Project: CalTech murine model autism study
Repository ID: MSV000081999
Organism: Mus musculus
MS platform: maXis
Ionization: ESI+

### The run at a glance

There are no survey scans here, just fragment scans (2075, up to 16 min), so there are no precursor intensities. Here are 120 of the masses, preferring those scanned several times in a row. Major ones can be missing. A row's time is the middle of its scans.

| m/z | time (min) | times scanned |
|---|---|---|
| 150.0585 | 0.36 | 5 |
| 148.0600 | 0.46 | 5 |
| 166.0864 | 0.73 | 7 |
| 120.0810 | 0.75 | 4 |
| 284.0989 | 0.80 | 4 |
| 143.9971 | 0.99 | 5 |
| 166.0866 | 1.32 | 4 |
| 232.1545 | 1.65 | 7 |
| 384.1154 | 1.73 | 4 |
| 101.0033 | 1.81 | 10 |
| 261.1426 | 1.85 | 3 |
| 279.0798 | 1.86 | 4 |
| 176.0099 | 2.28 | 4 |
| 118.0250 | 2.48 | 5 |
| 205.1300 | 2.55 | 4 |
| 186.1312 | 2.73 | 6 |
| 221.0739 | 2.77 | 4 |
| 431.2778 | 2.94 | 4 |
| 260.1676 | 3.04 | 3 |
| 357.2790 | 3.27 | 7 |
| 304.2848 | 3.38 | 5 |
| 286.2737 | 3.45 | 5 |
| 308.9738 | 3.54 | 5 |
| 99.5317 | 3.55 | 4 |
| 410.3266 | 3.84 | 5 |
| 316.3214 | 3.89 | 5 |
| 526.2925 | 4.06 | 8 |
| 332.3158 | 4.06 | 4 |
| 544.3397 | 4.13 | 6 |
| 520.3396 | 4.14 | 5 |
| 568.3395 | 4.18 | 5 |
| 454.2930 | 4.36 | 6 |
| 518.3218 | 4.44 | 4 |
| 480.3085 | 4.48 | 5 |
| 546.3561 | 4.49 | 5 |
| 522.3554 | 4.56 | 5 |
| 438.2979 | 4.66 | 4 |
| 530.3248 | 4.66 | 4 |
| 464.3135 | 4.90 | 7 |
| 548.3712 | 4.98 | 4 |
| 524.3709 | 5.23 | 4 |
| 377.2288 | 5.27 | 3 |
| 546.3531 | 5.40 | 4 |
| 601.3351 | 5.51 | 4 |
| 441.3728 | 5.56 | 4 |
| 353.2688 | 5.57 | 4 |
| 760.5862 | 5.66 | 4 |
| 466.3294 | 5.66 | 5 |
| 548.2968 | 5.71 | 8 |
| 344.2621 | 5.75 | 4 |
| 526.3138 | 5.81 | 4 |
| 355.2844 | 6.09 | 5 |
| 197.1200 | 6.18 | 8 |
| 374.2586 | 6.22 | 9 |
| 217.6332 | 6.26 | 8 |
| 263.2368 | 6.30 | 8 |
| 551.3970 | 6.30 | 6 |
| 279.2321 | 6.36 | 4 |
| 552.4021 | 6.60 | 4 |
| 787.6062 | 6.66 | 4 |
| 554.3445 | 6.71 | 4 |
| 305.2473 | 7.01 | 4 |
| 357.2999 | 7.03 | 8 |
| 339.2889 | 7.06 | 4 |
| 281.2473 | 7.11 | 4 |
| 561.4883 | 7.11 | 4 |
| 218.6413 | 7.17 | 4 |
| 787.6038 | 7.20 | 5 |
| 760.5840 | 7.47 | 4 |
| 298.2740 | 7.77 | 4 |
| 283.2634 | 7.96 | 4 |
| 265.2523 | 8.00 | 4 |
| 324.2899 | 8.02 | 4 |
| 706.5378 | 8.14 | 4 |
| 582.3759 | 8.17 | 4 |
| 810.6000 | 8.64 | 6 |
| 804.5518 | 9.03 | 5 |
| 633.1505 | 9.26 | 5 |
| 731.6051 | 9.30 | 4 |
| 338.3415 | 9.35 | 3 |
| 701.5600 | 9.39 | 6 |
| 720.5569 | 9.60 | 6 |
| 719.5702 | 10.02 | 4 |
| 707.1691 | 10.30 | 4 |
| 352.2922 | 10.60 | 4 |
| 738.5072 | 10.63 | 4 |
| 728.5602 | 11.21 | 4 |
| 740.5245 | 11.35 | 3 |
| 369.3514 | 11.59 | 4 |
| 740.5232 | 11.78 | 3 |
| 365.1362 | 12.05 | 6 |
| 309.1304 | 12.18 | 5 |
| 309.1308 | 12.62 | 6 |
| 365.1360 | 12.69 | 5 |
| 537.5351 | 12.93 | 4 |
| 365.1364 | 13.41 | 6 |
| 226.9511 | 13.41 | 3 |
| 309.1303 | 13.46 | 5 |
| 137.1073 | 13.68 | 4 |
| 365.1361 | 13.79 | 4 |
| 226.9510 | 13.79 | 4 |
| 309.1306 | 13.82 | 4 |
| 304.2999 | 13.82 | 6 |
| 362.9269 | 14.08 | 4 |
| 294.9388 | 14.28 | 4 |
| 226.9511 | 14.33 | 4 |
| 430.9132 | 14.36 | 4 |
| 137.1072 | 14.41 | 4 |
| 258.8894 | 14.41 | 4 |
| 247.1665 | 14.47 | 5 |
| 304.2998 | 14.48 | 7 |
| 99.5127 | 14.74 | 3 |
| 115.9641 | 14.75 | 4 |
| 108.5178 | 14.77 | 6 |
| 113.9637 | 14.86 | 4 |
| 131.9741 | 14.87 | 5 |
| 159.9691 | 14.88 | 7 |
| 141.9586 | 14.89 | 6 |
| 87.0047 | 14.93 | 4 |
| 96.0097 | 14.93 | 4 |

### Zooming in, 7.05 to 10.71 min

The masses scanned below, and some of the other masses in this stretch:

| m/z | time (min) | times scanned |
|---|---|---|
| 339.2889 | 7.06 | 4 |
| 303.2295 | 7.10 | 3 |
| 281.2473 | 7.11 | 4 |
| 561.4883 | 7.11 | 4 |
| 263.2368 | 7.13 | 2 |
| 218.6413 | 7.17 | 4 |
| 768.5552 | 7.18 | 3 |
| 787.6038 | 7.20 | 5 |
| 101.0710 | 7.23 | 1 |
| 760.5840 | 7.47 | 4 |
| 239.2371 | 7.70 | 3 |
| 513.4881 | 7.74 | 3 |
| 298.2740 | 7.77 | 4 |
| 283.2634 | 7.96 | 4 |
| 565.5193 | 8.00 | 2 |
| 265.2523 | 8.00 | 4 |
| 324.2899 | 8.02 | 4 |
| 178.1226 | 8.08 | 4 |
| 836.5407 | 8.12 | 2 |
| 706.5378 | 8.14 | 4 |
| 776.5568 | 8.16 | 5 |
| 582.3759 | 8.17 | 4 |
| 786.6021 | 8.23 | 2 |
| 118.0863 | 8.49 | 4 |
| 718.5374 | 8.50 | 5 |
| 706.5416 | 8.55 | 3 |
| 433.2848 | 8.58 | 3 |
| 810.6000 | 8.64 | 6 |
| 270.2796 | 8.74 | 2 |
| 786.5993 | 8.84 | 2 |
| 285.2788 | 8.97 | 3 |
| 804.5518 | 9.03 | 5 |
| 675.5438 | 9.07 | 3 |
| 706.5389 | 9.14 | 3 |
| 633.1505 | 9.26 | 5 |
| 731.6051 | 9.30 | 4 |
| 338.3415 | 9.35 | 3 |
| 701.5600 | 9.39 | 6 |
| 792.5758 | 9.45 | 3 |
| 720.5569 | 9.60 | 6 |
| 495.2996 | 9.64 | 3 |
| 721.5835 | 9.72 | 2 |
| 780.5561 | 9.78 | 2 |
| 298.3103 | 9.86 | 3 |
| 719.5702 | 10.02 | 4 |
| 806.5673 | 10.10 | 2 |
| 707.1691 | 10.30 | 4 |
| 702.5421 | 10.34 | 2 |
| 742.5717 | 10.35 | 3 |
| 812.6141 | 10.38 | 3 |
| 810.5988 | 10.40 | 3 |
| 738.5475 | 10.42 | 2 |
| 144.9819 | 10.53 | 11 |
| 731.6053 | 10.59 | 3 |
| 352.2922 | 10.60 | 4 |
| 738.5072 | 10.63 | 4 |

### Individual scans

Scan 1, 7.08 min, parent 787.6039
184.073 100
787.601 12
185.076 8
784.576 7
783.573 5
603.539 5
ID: Composition C44H85NO8P+; not identified further. What was isolated is the M+1 isotope of that ion. (p = 0.96)

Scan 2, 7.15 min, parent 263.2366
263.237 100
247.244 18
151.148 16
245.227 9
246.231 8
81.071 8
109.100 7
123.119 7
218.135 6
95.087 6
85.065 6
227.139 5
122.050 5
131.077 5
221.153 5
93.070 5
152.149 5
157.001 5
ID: Composition C18H31O+; not identified further.

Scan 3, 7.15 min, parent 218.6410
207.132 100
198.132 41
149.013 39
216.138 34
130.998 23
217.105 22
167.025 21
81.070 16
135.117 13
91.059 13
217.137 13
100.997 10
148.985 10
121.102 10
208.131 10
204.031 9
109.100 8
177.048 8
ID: Unknown.

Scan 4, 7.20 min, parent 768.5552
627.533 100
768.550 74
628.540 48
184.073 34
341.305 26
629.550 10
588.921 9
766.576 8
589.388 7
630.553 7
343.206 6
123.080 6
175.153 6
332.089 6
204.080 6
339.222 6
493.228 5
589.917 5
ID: Ion formula probably C43H79NO8P+. (p = 0.89). Class: Glycerophospholipids.
Peak assignments: 123.080 = C8H11O+; 184.073 = C5H15NO4P+; 204.080 = C15H10N+; 332.089 = C13H19NO7P+; 341.305 = C21H41O3+; 343.206 = C25H27O+; 589.388 = C31H58O8P+ (C12H21N lost); 627.533 = C41H71O4+ (C2H8NO4P lost); 629.550 = C41H73O4+ (C2H6NO4P lost); 768.550 = C43H79NO8P+ precursor

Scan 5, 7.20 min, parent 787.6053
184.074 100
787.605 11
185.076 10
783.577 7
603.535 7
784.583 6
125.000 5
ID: Composition C44H85NO8P+; not identified further. (p = 0.95) Class: Glycerophospholipids. What was isolated is the M+1 isotope of that ion.

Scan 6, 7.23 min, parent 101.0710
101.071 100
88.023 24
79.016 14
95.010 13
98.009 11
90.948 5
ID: Ion formula probably C4H9N2O+. This scan alone may not settle the call.

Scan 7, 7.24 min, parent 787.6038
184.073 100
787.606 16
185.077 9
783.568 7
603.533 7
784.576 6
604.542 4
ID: Composition C44H85NO8P+; not identified further. What was isolated is the M+1 isotope of that ion. (p = 0.96)

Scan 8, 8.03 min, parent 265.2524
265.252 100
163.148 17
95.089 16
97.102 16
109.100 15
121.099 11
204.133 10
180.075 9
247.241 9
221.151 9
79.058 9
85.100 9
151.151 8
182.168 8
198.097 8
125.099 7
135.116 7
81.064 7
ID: Composition C18H33O+; not identified further.

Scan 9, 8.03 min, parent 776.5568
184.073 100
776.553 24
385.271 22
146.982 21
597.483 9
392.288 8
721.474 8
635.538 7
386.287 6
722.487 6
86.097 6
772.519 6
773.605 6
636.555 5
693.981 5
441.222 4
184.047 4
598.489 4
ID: Ion formula probably C45H79NO7P+. (p = 0.74). Class: Glycerophospholipids.
Peak assignments: 86.097 = C5H12N+; 184.073 = C5H15NO4P+; 385.271 = C18H42O6P+; 597.483 = C32H70O7P+ (C13H9N lost); 776.553 = C45H79NO7P+ precursor

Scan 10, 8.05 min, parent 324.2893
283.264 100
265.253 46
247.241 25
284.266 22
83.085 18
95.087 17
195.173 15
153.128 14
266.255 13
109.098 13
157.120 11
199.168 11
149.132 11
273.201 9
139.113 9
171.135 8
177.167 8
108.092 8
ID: Ion formula probably C20H38NO2+. This scan alone may not settle the call. (p = 0.84).
Peak assignments: 83.085 = C6H11+; 149.132 = C11H17+ (C9H21NO2 lost); 153.128 = C10H17O+ (C10H21NO lost); 247.241 = C18H31+ (C2H7NO2 lost); 265.253 = C18H33O+ (C2H5NO lost); 283.264 = C18H35O2+ (C2H3N lost)

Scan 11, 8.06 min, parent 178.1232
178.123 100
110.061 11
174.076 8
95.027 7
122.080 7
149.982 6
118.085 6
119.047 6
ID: Composition C11H16NO+; not identified further. This scan alone may not settle the call.

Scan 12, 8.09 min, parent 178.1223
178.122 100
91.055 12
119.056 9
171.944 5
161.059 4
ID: Composition C11H16NO+; not identified further. This scan alone may not settle the call.

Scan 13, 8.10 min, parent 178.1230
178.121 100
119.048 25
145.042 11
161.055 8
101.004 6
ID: Composition C11H16NO+; not identified further. This scan alone may not settle the call.

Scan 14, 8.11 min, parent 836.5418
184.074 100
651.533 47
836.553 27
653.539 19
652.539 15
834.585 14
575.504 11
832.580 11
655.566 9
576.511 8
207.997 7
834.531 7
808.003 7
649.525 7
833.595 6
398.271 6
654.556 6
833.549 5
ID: C46H79NO10P+; most likely C46H78NO10P as [M+H]+. No structure assigned. (p = 0.91). Class: Glycerophospholipids. This scan alone may not settle the call.
Peak assignments: 184.074 = C5H15NO4P+; 575.504 = C37H67O4+; 576.511 = C33H71NO4P+; 655.566 = C43H75O4+ (C3H4NO6P lost); 836.553 = C46H79NO10P+ precursor

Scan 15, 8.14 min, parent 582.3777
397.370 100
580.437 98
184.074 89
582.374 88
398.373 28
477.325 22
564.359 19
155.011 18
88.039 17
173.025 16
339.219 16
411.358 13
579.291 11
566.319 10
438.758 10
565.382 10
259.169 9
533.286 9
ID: Ion formula probably C28H57NO9P+. This scan alone may not settle the call.

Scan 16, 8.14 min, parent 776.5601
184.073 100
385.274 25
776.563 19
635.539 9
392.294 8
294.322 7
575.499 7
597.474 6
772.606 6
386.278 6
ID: Ion formula probably C45H79NO7P+. (p = 0.90).
Peak assignments: 184.073 = C5H15NO4P+; 385.274 = C25H37O3+; 635.539 = C43H71O3+ (C2H8NO4P lost); 776.563 = C45H79NO7P+ precursor

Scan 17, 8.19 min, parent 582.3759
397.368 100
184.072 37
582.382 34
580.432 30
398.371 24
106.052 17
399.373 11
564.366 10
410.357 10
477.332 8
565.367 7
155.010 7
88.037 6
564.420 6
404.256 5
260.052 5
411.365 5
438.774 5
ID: A weak lead: LPS 22:0, C28H56NO9P, [M+H]+. This scan alone may not settle the call. (p = 0.69).
Peak assignments: 155.010 = C3H8O5P+; 260.052 = C6H15NO8P+; 397.368 = C25H49O3+ (C3H8NO6P lost); 404.256 = C20H39NO5P+ (C8H18O4 lost); 477.332 = C25H50O6P+ (C3H7NO3 lost); 564.366 = C28H55NO8P+ (H2O lost); 582.382 = C28H57NO9P+ precursor

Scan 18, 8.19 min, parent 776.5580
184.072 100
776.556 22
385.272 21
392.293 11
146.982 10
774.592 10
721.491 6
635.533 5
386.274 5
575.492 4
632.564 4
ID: Ion formula probably C45H79NO7P+.
Peak assignments: 184.072 = C5H15NO4P+; 385.272 = C18H42O6P+; 392.293 = C20H43NO4P+; 776.556 = C45H79NO7P+ precursor

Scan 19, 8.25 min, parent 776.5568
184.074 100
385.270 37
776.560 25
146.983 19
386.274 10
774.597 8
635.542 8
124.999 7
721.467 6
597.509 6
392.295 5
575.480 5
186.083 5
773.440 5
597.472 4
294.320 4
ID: Ion formula probably C45H79NO7P+. (p = 0.58).
Peak assignments: 146.983 = C4H4O4P+; 184.074 = C5H15NO4P+; 385.270 = C18H42O6P+; 392.295 = C27H38NO+; 575.480 = C33H68O5P+; 776.560 = C45H79NO7P+ precursor

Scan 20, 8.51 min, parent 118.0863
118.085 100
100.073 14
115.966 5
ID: Ion formula probably C5H12NO2+.

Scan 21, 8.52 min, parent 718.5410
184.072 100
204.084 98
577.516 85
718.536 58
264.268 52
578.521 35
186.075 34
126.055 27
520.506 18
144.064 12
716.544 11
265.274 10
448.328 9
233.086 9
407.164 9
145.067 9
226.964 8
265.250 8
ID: Composition C39H77NO8P+; not identified further. This scan alone may not settle the call.

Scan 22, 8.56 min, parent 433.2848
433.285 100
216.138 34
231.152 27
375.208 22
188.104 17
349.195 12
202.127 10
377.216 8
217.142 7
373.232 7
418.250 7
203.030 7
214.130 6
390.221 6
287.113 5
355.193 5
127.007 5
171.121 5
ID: Tentatively CCOc1ccc2c(c1)C(C)=CC(C)(C)N2c1cc(OCC)cc2c1NC(C)(C)C=C2C (C28H36N2O2, [M+H]+).

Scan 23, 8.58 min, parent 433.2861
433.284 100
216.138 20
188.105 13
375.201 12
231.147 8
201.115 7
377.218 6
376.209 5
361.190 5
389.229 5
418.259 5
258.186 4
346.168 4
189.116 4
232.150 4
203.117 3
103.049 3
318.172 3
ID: Ion formula probably C28H37N2O2+. This scan alone may not settle the call.

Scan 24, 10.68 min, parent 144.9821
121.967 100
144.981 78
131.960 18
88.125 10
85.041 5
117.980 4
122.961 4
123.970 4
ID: Reads as inorganic or metal-containing ion. (p = 0.80)

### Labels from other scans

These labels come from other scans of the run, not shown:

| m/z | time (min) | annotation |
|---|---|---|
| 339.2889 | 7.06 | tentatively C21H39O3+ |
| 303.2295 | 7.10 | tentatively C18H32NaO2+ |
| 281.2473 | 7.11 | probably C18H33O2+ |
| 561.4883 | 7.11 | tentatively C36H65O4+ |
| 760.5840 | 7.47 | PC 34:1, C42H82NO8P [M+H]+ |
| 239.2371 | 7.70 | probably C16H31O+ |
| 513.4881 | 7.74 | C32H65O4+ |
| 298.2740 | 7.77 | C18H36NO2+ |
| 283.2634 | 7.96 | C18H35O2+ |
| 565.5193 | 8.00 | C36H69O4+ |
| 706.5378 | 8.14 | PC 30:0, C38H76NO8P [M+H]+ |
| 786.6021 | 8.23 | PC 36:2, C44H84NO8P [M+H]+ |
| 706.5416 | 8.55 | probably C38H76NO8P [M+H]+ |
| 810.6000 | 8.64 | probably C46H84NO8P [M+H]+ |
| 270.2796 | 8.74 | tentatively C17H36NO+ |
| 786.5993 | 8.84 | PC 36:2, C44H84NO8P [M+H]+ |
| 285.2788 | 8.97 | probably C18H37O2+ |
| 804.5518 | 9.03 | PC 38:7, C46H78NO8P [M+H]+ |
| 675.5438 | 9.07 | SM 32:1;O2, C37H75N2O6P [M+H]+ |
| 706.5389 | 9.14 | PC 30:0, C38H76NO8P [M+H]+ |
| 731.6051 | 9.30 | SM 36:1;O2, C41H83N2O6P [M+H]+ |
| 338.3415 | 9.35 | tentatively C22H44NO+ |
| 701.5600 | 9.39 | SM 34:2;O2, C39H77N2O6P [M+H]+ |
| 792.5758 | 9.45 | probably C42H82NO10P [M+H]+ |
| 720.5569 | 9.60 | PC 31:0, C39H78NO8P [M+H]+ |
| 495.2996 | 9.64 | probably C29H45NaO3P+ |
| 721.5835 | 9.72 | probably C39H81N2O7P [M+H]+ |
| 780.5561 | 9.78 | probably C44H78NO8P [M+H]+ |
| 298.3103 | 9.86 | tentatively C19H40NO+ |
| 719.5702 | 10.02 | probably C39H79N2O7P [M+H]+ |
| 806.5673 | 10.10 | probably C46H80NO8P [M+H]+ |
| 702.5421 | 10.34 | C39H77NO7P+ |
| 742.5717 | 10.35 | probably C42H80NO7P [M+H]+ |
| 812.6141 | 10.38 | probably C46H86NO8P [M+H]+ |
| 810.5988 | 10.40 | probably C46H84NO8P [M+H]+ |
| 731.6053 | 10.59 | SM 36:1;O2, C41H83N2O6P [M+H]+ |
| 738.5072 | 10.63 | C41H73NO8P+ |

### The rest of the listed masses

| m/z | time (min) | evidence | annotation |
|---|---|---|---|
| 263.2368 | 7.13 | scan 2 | probably C18H31O+ |
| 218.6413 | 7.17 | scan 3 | no label |
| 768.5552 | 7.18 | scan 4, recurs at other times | tentatively C43H79NO8P+ (perhaps background, or a peak's tail) |
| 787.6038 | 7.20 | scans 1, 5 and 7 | perhaps an isotope peak of C44H85NO8P+ |
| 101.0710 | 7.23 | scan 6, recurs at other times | tentatively C4H9N2O+ (perhaps background, or a peak's tail) |
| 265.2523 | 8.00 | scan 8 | probably C18H33O+ |
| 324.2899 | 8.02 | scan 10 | tentatively C20H38NO2+ |
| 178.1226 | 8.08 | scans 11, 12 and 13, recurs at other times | probably C11H16NO+ (perhaps background, or a peak's tail) |
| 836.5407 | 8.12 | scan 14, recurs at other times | probably C46H78NO10P [M+H]+ (perhaps background, or a peak's tail) |
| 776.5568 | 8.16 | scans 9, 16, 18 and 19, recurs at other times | tentatively C45H79NO7P+ (perhaps background, or a peak's tail) |
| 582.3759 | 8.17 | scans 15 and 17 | tentatively LPS 22:0, C28H56NO9P [M+H]+ |
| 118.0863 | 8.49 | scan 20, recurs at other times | tentatively C5H12NO2+ (perhaps background, or a peak's tail) |
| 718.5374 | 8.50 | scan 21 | probably C39H77NO8P+ |
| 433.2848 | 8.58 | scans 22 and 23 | tentatively CCOc1ccc2c(c1)C(C)=CC(C)(C)N2c1cc(OCC)cc2c1NC(C)(C)C=C2C, C28H36N2O2 [M+H]+, usually a lab contaminant |
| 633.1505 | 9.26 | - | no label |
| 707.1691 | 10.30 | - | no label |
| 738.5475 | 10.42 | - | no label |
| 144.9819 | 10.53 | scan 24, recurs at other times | probably an inorganic or metal-containing ion (perhaps background, or a peak's tail) |
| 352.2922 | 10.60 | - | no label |